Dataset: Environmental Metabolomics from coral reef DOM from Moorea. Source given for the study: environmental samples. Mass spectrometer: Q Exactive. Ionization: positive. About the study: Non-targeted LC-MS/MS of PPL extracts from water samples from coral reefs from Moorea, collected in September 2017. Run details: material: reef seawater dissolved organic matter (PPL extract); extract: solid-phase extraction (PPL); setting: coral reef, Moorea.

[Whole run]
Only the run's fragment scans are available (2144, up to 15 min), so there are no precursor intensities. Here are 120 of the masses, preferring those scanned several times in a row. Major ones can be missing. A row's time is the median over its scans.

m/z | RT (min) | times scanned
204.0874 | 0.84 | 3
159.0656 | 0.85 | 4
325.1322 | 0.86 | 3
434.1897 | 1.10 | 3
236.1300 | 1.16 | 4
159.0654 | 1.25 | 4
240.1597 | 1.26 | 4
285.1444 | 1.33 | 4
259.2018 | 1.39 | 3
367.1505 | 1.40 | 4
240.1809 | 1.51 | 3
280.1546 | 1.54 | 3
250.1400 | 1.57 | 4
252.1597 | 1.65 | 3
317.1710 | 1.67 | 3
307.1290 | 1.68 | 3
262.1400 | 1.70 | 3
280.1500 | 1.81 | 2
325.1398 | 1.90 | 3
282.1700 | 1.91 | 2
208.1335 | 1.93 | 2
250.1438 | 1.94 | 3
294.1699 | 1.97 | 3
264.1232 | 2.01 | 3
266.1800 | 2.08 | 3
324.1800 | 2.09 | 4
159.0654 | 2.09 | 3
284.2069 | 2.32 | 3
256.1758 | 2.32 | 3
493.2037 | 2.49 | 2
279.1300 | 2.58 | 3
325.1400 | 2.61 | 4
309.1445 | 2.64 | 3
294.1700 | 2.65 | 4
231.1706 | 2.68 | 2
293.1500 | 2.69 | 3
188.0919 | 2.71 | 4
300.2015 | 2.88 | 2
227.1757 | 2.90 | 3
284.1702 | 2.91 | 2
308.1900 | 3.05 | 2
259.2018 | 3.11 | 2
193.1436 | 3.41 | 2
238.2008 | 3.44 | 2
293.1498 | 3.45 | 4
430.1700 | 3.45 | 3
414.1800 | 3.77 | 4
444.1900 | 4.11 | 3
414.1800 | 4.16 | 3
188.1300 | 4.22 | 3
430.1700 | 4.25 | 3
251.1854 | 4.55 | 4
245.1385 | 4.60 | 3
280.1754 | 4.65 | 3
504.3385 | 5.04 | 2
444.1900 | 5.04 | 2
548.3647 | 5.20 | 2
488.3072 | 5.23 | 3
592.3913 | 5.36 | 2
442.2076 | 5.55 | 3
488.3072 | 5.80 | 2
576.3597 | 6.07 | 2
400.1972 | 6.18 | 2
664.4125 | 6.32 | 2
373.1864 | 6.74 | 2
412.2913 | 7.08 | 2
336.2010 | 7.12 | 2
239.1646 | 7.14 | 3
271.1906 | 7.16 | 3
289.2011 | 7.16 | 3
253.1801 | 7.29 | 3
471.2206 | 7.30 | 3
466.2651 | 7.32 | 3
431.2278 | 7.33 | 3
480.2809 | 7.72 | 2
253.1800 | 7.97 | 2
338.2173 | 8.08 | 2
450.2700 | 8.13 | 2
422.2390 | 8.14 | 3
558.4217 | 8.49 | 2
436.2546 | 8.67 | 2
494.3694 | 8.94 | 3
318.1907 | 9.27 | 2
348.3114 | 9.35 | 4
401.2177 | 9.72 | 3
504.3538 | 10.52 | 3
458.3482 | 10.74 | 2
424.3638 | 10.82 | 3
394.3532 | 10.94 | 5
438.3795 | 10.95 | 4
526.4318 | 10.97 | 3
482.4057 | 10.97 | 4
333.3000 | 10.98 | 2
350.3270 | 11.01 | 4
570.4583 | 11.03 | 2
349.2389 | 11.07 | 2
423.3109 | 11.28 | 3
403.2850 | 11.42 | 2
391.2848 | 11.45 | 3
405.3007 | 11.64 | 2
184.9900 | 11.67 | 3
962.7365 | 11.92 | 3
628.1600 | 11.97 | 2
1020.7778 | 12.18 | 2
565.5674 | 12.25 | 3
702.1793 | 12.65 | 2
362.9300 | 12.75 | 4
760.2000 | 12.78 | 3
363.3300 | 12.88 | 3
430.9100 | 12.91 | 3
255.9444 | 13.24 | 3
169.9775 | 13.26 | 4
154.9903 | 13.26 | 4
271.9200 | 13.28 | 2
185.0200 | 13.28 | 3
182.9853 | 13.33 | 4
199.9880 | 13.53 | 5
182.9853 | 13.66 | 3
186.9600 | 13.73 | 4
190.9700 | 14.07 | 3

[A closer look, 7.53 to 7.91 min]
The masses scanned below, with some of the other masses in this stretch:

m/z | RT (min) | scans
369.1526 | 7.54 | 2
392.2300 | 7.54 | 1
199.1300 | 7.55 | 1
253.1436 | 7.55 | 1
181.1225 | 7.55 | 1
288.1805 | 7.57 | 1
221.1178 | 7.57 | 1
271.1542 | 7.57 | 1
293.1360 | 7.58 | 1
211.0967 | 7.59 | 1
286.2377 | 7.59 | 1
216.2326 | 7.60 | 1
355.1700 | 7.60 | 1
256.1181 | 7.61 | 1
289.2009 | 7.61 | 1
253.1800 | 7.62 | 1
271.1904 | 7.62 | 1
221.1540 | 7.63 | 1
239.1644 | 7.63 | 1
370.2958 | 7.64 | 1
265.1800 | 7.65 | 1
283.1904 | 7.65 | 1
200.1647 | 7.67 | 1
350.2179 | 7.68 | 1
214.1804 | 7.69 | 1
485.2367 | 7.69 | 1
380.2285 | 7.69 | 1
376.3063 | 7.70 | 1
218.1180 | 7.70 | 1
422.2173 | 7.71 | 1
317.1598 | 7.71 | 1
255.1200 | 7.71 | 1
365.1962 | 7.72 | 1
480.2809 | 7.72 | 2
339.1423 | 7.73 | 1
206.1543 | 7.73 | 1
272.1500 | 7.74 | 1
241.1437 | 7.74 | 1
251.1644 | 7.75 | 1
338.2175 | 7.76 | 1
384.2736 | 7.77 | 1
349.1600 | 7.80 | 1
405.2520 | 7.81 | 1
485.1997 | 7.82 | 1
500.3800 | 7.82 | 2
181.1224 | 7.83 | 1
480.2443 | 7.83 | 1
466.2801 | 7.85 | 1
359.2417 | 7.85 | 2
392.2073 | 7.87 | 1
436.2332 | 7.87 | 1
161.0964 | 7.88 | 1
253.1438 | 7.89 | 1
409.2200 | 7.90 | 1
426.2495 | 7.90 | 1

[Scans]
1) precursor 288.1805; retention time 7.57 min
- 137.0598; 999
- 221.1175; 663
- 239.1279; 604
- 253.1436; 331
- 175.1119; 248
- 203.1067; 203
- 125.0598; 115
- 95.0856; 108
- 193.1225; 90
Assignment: Likely formula C14H22O5 ([M+NH4]+, ion C14H26NO5+). Estimated probability 0.99.
Peak assignments: 95.0856: C7H11+; 125.0598: C7H9O2+; 137.0598: C8H9O2+; 175.1119: C12H15O+; 193.1225: C12H17O2+; 203.1067: C13H15O2+; 221.1175: C13H17O3+; 239.1279: C13H19O4+; 253.1436: C14H21O4+

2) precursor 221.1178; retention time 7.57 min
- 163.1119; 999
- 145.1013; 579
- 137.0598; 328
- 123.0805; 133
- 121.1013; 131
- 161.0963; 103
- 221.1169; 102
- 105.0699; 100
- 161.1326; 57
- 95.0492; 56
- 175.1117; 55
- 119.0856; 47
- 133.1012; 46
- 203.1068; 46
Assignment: Composition C13H17O3+; not identified further. Estimated probability 1.00.
Peak assignments: 95.0492: C6H7O+; 105.0699: C8H9+; 119.0856: C9H11+; 121.1013: C9H13+; 123.0805: C8H11O+; 133.1012: C10H13+; 137.0598: C8H9O2+; 145.1013: C11H13+; 161.0963: C11H13O+; 163.1119: C11H15O+; 175.1117: C12H15O+; 203.1068: C13H15O2+; 221.1169: C13H17O3+ (precursor)

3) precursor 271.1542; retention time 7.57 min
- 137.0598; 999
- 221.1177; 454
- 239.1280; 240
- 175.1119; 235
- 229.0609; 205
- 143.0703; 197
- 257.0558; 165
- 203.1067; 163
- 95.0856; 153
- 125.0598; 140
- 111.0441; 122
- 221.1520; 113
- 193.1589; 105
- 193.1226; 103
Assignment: Appears at about the same time as scan 1, and the two masses fit one molecule, C14H22O5, as [M+NH4]+ there and [M+H]+ here. So this ion is probably C14H23O5+.
Peak assignments: 95.0856: C7H11+; 111.0441: C6H7O2+; 125.0598: C7H9O2+; 137.0598: C8H9O2+; 143.0703: C7H11O3+; 175.1119: C12H15O+; 193.1226: C12H17O2+; 193.1589: C13H21O+; 203.1067: C13H15O2+; 221.1177: C13H17O3+; 239.1280: C13H19O4+

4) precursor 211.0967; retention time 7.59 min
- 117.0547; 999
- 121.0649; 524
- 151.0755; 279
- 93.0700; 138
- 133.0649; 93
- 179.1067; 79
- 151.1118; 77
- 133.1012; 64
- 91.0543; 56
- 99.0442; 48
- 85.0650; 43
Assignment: Composition C11H15O4+; not identified further. Estimated probability 1.00.
Peak assignments: 85.0650: C5H9O+; 91.0543: C7H7+; 93.0700: C7H9+; 99.0442: C5H7O2+; 117.0547: C5H9O3+; 121.0649: C8H9O+; 133.0649: C9H9O+; 133.1012: C10H13+; 151.0755: C9H11O2+

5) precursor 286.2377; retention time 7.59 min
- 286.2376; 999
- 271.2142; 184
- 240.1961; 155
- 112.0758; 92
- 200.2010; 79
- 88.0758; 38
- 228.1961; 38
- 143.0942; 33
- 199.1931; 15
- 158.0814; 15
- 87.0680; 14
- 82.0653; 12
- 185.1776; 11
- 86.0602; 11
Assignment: Ion formula probably C16H32NO3+. Estimated probability 0.75.
Peak assignments: 82.0653: C5H8N+; 86.0602: C4H8NO+; 88.0758: C4H10NO+; 112.0758: C6H10NO+; 158.0814: C7H12NO3+; 200.2010: C12H26NO+; 228.1961: C13H26NO2+; 240.1961: C14H26NO2+; 286.2376: C16H32NO3+ (precursor)

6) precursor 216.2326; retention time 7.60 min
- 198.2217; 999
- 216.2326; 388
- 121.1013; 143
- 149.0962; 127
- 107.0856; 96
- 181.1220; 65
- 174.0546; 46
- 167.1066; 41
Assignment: A weak lead: SPB 13:0;O, C13H29NO, [M+H]+. Estimated probability 0.56.
Peak assignments: 198.2217: C13H28N+; 216.2326: C13H30NO+ (precursor)

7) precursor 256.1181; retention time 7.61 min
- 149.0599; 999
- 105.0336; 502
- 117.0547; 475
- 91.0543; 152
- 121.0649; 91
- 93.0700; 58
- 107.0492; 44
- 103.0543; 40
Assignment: Composition C12H18NO5+; not identified further. Estimated probability 1.00.
Peak assignments: 91.0543: C7H7+; 93.0700: C7H9+; 103.0543: C8H7+; 105.0336: C7H5O+; 107.0492: C7H7O+; 117.0547: C5H9O3+; 121.0649: C8H9O+; 149.0599: C9H9O2+

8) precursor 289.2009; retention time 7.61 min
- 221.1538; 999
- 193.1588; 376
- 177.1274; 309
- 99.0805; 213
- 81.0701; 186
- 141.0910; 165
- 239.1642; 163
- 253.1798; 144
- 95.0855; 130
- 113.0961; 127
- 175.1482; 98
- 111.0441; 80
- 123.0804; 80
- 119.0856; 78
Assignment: Likely formula C15H28O5 ([M+H]+, ion C15H29O5+). Estimated probability 1.00.
Peak assignments: 81.0701: C6H9+; 95.0855: C7H11+; 99.0805: C6H11O+; 111.0441: C6H7O2+; 113.0961: C7H13O+; 119.0856: C9H11+; 123.0804: C8H11O+; 141.0910: C8H13O2+; 175.1482: C13H19+; 177.1274: C12H17O+; 193.1588: C13H21O+; 221.1538: C14H21O2+; 239.1642: C14H23O3+; 253.1798: C15H25O3+

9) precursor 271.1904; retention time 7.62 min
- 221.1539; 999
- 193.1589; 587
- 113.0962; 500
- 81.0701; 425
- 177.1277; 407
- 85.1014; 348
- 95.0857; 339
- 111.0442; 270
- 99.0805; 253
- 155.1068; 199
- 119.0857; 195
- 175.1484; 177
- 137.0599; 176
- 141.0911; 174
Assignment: Comes out with scan 8, and the two masses fit one molecule, C15H28O5, as [M+H]+ there and [M+H-H2O]+ here. That would make the ion C15H27O4+.
Peak assignments: 81.0701: C6H9+; 85.1014: C6H13+; 95.0857: C7H11+; 99.0805: C6H11O+; 111.0442: C6H7O2+; 113.0962: C7H13O+; 119.0857: C9H11+; 137.0599: C8H9O2+; 141.0911: C8H13O2+; 155.1068: C9H15O2+; 175.1484: C13H19+; 177.1277: C12H17O+; 193.1589: C13H21O+; 221.1539: C14H21O2+

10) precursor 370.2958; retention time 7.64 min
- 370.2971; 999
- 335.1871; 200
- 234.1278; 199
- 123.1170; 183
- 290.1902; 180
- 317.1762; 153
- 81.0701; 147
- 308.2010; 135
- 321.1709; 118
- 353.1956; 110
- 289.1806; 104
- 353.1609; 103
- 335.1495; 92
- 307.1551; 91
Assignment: Ion formula probably C21H40NO4+.

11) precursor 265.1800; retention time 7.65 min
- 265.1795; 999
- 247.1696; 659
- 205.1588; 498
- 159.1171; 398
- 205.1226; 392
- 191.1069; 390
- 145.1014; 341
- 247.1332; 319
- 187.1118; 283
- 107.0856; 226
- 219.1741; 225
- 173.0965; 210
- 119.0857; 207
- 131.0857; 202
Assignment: Composition C16H25O3+; not identified further. Estimated probability 0.99.
Peak assignments: 107.0856: C8H11+; 119.0857: C9H11+; 131.0857: C10H11+; 145.1014: C11H13+; 159.1171: C12H15+; 187.1118: C13H15O+; 191.1069: C12H15O2+; 205.1226: C13H17O2+; 205.1588: C14H21O+; 219.1741: C15H23O+; 247.1696: C16H23O2+; 265.1795: C16H25O3+ (precursor)

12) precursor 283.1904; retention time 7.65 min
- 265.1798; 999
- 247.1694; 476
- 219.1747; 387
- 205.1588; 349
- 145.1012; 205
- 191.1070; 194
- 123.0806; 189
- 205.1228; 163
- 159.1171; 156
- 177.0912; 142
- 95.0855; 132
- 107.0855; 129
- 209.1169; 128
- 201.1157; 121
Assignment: Likely formula C16H26O4 ([M+H]+, ion C16H27O4+). Estimated probability 0.96.
Peak assignments: 95.0855: C7H11+; 107.0855: C8H11+; 123.0806: C8H11O+; 145.1012: C11H13+; 205.1228: C13H17O2+; 205.1588: C14H21O+; 209.1169: C12H17O3+; 219.1747: C15H23O+; 247.1694: C16H23O2+; 265.1798: C16H25O3+

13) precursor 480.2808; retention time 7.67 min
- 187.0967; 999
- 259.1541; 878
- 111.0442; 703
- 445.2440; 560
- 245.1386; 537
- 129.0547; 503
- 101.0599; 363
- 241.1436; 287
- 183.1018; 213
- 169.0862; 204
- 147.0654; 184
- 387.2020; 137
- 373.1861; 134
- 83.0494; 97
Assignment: Likely formula C22H38O10 ([M+NH4]+, ion C22H42NO10+). Estimated probability 1.00.
Peak assignments: 83.0494: C5H7O+; 101.0599: C5H9O2+; 111.0442: C6H7O2+; 129.0547: C6H9O3+; 147.0654: C6H11O4+; 169.0862: C9H13O3+; 183.1018: C10H15O3+; 187.0967: C9H15O4+; 241.1436: C13H21O4+; 245.1386: C12H21O5+; 259.1541: C13H23O5+; 387.2020: C19H31O8+; 445.2440: C22H37O9+

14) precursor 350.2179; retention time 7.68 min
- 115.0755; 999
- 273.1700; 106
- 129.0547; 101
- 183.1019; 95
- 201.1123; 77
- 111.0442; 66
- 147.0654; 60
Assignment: [M+NH4]+ of C16H28O7; a weak lead is [6-(2-acetyloxyethoxy)-6-oxohexyl] 6-hydroxyhexanoate, CC(=O)OCCOC(=O)CCCCCOC(=O)CCCCCO or something close to it. Estimated probability 0.50.
Peak assignments: 111.0442: C6H7O2+; 115.0755: C6H11O2+; 129.0547: C6H9O3+; 147.0654: C6H11O4+; 183.1019: C10H15O3+; 201.1123: C10H17O4+; 273.1700: C14H25O5+

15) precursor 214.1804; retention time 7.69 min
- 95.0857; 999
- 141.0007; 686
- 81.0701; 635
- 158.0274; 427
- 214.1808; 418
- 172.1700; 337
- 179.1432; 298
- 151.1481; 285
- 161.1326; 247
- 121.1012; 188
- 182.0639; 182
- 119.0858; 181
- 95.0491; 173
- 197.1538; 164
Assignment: Likely formula C12H23NO2 ([M+H]+, ion C12H24NO2+). Estimated probability 0.89.
Peak assignments: 81.0701: C6H9+; 95.0491: C6H7O+; 95.0857: C7H11+; 119.0858: C9H11+; 121.1012: C9H13+; 151.1481: C11H19+; 161.1326: C12H17+; 172.1700: C10H22NO+; 179.1432: C12H19O+; 197.1538: C12H21O2+; 214.1808: C12H24NO2+ (precursor)

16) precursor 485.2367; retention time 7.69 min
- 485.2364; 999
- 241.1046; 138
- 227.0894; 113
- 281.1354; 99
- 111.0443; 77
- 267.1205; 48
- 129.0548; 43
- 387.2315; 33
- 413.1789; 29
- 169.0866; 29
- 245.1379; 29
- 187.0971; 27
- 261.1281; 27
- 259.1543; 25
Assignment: Comes out with scan 13, and the two masses fit one molecule, C22H38O10, as [M+NH4]+ there and [M+Na]+ here. That would make the ion C22H38NaO10+.
Peak assignments: 111.0443: C6H7O2+; 129.0548: C6H9O3+; 169.0866: C9H13O3+; 187.0971: C9H15O4+; 227.0894: C9H16NaO5+; 241.1046: C10H18NaO5+; 245.1379: C12H21O5+; 259.1543: C13H23O5+; 261.1281: C19H17O+; 267.1205: C12H20NaO5+; 281.1354: C13H22NaO5+; 413.1789: C18H30NaO9+; 485.2364: C22H38NaO10+ (precursor)

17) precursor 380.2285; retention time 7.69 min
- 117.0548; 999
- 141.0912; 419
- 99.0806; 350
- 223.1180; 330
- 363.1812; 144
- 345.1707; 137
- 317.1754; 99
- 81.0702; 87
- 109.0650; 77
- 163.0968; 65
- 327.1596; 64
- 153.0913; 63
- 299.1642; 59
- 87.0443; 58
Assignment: Likely formula C17H30O8 ([M+NH4]+, ion C17H34NO8+). Estimated probability 0.97.
Peak assignments: 81.0702: C6H9+; 87.0443: C4H7O2+; 99.0806: C6H11O+; 109.0650: C7H9O+; 117.0548: C5H9O3+; 141.0912: C8H13O2+; 153.0913: C9H13O2+; 163.0968: C7H15O4+; 223.1180: C9H19O6+

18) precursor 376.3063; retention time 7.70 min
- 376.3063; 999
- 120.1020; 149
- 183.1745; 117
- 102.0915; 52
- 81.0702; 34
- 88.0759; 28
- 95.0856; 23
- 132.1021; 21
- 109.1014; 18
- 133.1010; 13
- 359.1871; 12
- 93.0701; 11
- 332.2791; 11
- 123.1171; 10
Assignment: Composition C20H42NO5+; not identified further. Estimated probability 0.94.
Peak assignments: 81.0702: C6H9+; 88.0759: C4H10NO+; 93.0701: C7H9+; 95.0856: C7H11+; 102.0915: C5H12NO+; 109.1014: C8H13+; 120.1020: C5H14NO2+; 123.1171: C9H15+; 132.1021: C6H14NO2+; 133.1010: C10H13+; 183.1745: C12H23O+; 332.2791: C18H38NO4+; 376.3063: C20H42NO5+ (precursor)

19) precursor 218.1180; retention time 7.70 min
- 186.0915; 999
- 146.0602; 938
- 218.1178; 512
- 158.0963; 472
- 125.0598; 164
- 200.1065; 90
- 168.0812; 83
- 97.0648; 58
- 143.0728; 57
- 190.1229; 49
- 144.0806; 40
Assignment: Composition C13H16NO2+; not identified further. Estimated probability 1.00.
Peak assignments: 97.0648: C6H9O+; 125.0598: C7H9O2+; 144.0806: C10H10N+; 146.0602: C9H8NO+; 158.0963: C11H12N+; 168.0812: C12H10N+; 186.0915: C12H12NO+; 190.1229: C12H16NO+; 200.1065: C13H14NO+; 218.1178: C13H16NO2+ (precursor)

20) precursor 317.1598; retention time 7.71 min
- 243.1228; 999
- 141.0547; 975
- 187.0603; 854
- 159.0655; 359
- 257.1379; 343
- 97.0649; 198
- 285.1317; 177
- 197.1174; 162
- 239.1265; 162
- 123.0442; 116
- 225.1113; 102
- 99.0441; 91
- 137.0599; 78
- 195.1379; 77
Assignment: Likely formula C15H24O7 ([M+H]+, ion C15H25O7+). Estimated probability 0.90.
Peak assignments: 97.0649: C6H9O+; 99.0441: C5H7O2+; 123.0442: C7H7O2+; 137.0599: C8H9O2+; 141.0547: C7H9O3+; 159.0655: C7H11O4+; 187.0603: C8H11O5+; 195.1379: C12H19O2+; 197.1174: C11H17O3+; 243.1228: C12H19O5+; 257.1379: C13H21O5+

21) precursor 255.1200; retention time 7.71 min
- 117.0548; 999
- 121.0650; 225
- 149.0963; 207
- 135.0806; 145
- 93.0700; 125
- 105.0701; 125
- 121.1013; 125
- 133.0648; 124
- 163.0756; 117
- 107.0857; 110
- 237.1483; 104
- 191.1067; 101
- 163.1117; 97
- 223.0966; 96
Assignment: Fragments with one fitting formula: 117.0548 C5H9O3+, 105.0701 C8H9+, 93.0700 C7H9+.

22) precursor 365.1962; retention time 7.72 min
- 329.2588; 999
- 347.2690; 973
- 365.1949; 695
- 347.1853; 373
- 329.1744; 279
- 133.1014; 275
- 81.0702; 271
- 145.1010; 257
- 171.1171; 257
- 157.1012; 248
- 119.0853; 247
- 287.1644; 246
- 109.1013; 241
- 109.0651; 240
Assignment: Likely formula C20H28O6 ([M+H]+, ion C20H29O6+). Estimated probability 0.91.
Peak assignments: 81.0702: C6H9+; 109.0651: C7H9O+; 109.1013: C8H13+; 119.0853: C9H11+; 133.1014: C10H13+; 145.1010: C11H13+; 157.1012: C12H13+; 171.1171: C13H15+; 287.1644: C18H23O3+; 329.1744: C20H25O4+; 347.1853: C20H27O5+; 365.1949: C20H29O6+ (precursor)

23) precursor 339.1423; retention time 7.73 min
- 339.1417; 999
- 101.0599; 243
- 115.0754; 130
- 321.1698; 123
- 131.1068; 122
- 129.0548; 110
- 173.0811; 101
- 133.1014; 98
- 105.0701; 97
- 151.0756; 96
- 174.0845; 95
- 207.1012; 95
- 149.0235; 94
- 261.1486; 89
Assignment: Elutes with scan 20, and the two masses fit one molecule, C15H24O7, as [M+H]+ there and [M+Na]+ here. The ion is then C15H24NaO7+.
Peak assignments: 101.0599: C5H9O2+; 105.0701: C8H9+; 115.0754: C6H11O2+; 129.0548: C6H9O3+; 131.1068: C7H15O2+; 133.1014: C10H13+; 149.0235: C8H5O3+; 151.0756: C9H11O2+; 173.0811: C8H13O4+; 207.1012: C12H15O3+; 339.1417: C15H24NaO7+ (precursor)

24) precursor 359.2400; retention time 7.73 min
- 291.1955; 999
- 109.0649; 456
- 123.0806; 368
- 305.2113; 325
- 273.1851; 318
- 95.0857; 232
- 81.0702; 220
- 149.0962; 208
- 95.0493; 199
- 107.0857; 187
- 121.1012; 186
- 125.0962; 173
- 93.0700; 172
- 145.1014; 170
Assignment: Fragments with one fitting formula: 149.0962 C10H13O+, 145.1014 C11H13+, 125.0962 C8H13O+, 123.0806 C8H11O+, 121.1012 C9H13+, 109.0649 C7H9O+, 107.0857 C8H11+, 95.0857 C7H11+, 95.0493 C6H7O+, 93.0700 C7H9+, 81.0702 C6H9+.

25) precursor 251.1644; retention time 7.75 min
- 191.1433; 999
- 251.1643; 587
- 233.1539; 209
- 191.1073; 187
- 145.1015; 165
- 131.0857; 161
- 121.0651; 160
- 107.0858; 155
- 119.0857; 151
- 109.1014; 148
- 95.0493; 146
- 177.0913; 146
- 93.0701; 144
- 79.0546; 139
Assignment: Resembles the [M+H-H2O]+ spectrum of Walleminone (C=C1CC(O)C(O)C(C)C(=O)CC2C1CC2(C)C, m/z 235.1693); the precursor differs by +O. Ion formula C15H23O3+. The formula is firmer than the structure.
Peak assignments: 79.0546: C6H7+; 93.0701: C7H9+; 95.0493: C6H7O+; 107.0858: C8H11+; 109.1014: C8H13+; 119.0857: C9H11+; 121.0651: C8H9O+; 131.0857: C10H11+; 145.1015: C11H13+; 177.0913: C11H13O2+; 191.1073: C12H15O2+; 191.1433: C13H19O+; 233.1539: C15H21O2+; 251.1643: C15H23O3+ (precursor)

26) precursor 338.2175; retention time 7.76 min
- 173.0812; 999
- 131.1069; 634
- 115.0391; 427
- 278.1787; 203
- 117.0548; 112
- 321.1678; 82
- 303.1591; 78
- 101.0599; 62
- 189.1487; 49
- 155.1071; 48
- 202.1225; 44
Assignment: Likely formula C15H28O7 ([M+NH4]+, ion C15H32NO7+). Estimated probability 0.88.
Peak assignments: 101.0599: C5H9O2+; 115.0391: C5H7O3+; 117.0548: C5H9O3+; 131.1069: C7H15O2+; 155.1071: C9H15O2+; 173.0812: C8H13O4+; 189.1487: C10H21O3+

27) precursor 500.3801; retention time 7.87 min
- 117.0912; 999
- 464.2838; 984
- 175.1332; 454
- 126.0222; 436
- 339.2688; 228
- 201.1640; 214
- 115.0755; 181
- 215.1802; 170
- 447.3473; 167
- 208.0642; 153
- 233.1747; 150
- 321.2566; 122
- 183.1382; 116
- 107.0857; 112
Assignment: Likely PPG (8), CC(O)COC(C)COC(C)COC(C)COC(C)COC(C)COC(C)COC(C)CO or a close isomer (C24H50O9, [M+NH4]+). Estimated probability 0.79.
Peak assignments: 107.0857: C8H11+; 115.0755: C6H11O2+; 117.0912: C6H13O2+; 175.1332: C9H19O3+; 183.1382: C11H19O2+; 201.1640: C15H21+; 215.1802: C16H23+; 233.1747: C12H25O4+
Candidates for C24H50O9 [M+NH4]+, with the chance of each: PPG (8), CC(O)COC(C)COC(C)COC(C)COC(C)COC(C)COC(C)COC(C)CO, p=0.20; not listed, p=0.80

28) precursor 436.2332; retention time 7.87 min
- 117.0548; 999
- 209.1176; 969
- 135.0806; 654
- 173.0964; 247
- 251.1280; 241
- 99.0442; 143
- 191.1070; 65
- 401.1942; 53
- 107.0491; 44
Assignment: Likely formula C23H30O7 ([M+NH4]+, ion C23H34NO7+). Estimated probability 0.97. Likely class: Benzene and substituted derivatives.
Peak assignments: 99.0442: C5H7O2+; 107.0491: C7H7O+; 117.0548: C5H9O3+; 135.0806: C9H11O+; 173.0964: C12H13O+; 191.1070: C12H15O2+; 209.1176: C12H17O3+; 251.1280: C14H19O4+
Candidates for C23H30O7 [M+NH4]+, with the chance of each: CC(=O)OCC(O)COc1ccc(C(C)(C)c2ccc(OCC(O)CO)cc2)cc1 (in silico), p=0.20; CC(=O)OC(CO)COc1ccc(C(C)(C)c2ccc(OCC(O)CO)cc2)cc1 (in silico), p=0.04; not listed, p=0.76

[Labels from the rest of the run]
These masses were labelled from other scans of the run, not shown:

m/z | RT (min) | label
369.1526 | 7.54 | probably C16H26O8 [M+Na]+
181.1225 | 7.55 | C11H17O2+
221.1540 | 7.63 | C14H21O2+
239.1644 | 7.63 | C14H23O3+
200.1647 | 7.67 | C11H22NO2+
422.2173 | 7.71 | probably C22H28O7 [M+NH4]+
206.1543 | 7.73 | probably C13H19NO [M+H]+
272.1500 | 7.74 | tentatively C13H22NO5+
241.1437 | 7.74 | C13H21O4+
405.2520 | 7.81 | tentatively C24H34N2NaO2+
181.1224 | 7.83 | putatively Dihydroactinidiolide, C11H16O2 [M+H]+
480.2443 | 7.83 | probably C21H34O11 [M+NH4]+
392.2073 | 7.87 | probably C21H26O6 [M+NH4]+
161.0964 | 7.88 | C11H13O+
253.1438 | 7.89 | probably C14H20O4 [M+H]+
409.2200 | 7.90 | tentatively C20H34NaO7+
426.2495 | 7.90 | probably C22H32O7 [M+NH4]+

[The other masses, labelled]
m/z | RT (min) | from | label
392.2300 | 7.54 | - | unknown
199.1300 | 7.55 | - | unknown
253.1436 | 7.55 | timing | probably [M+H-H2O]+ of the molecule that gives 288.1805 (C14H22O5)
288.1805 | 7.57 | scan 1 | probably C14H22O5 [M+NH4]+
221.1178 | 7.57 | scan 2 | C13H17O3+
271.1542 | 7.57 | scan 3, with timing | probably [M+H]+ of the molecule that gives 288.1805 (C14H22O5)
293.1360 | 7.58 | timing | probably [M+Na]+ of the molecule that gives 288.1805 (C14H22O5)
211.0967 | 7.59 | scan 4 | C11H15O4+
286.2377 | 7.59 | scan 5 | tentatively C16H32NO3+
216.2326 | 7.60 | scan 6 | tentatively SPB 13:0;O, C13H29NO [M+H]+
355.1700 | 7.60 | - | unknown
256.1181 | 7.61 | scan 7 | C12H18NO5+
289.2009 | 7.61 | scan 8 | probably C15H28O5 [M+H]+
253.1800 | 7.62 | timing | probably [M+H-2H2O]+ of the molecule that gives 289.2009 (C15H28O5)
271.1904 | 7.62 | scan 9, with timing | probably [M+H-H2O]+ of the molecule that gives 289.2009 (C15H28O5)
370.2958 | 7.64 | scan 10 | tentatively C21H40NO4+
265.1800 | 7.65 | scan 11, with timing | probably [M+H-H2O]+ of the molecule that gives 283.1904 (C16H26O4)
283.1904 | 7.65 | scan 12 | probably C16H26O4 [M+H]+
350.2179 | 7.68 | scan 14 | tentatively [6-(2-acetyloxyethoxy)-6-oxohexyl] 6-hydroxyhexanoate or an isomer, C16H28O7 [M+NH4]+
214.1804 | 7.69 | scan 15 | probably C12H23NO2 [M+H]+
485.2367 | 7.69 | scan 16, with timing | probably [M+Na]+ of the molecule that gives 480.2809 (C22H38O10)
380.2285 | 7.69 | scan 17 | probably C17H30O8 [M+NH4]+
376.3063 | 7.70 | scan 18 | C20H42NO5+
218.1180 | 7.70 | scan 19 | C13H16NO2+
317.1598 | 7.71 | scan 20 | probably C15H24O7 [M+H]+
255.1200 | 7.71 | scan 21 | unknown
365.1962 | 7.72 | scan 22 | probably C20H28O6 [M+H]+
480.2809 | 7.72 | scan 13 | probably C22H38O10 [M+NH4]+
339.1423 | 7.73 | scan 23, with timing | probably [M+Na]+ of the molecule that gives 317.1598 (C15H24O7)
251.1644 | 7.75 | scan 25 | C15H23O3+
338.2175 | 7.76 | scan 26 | probably C15H28O7 [M+NH4]+
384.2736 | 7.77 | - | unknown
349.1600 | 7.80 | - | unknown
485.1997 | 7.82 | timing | probably [M+Na]+ of the molecule that gives 480.2443 (C21H34O11)
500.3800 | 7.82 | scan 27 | likely PPG (8) or an isomer, C24H50O9 [M+NH4]+, usually a lab contaminant
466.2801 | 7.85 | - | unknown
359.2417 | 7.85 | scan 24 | unknown
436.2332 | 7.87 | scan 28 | probably C23H30O7 [M+NH4]+

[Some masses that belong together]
- At 7.57 min, 4 masses probably come from one molecule, C14H22O5: 288.1805 [M+NH4]+, 271.1542 [M+H]+, 293.1360 [M+Na]+ and 253.1436 [M+H-H2O]+.
- At 7.61 min, 3 masses probably come from one molecule, C15H28O5: 289.2009 [M+H]+, 271.1904 [M+H-H2O]+ and 253.1800 [M+H-2H2O]+.
- At 7.65 min, 2 masses probably come from one molecule, C16H26O4: 283.1904 [M+H]+ and 265.1800 [M+H-H2O]+.
- At 7.71 min, 2 masses probably come from one molecule, C15H24O7: 317.1598 [M+H]+ and 339.1423 [M+Na]+.
- At 7.72 min, 2 masses probably come from one molecule, C22H38O10: 480.2809 [M+NH4]+ and 485.2367 [M+Na]+.
- At 7.83 min, 2 masses probably come from one molecule, C21H34O11: 480.2443 [M+NH4]+ and 485.1997 [M+Na]+.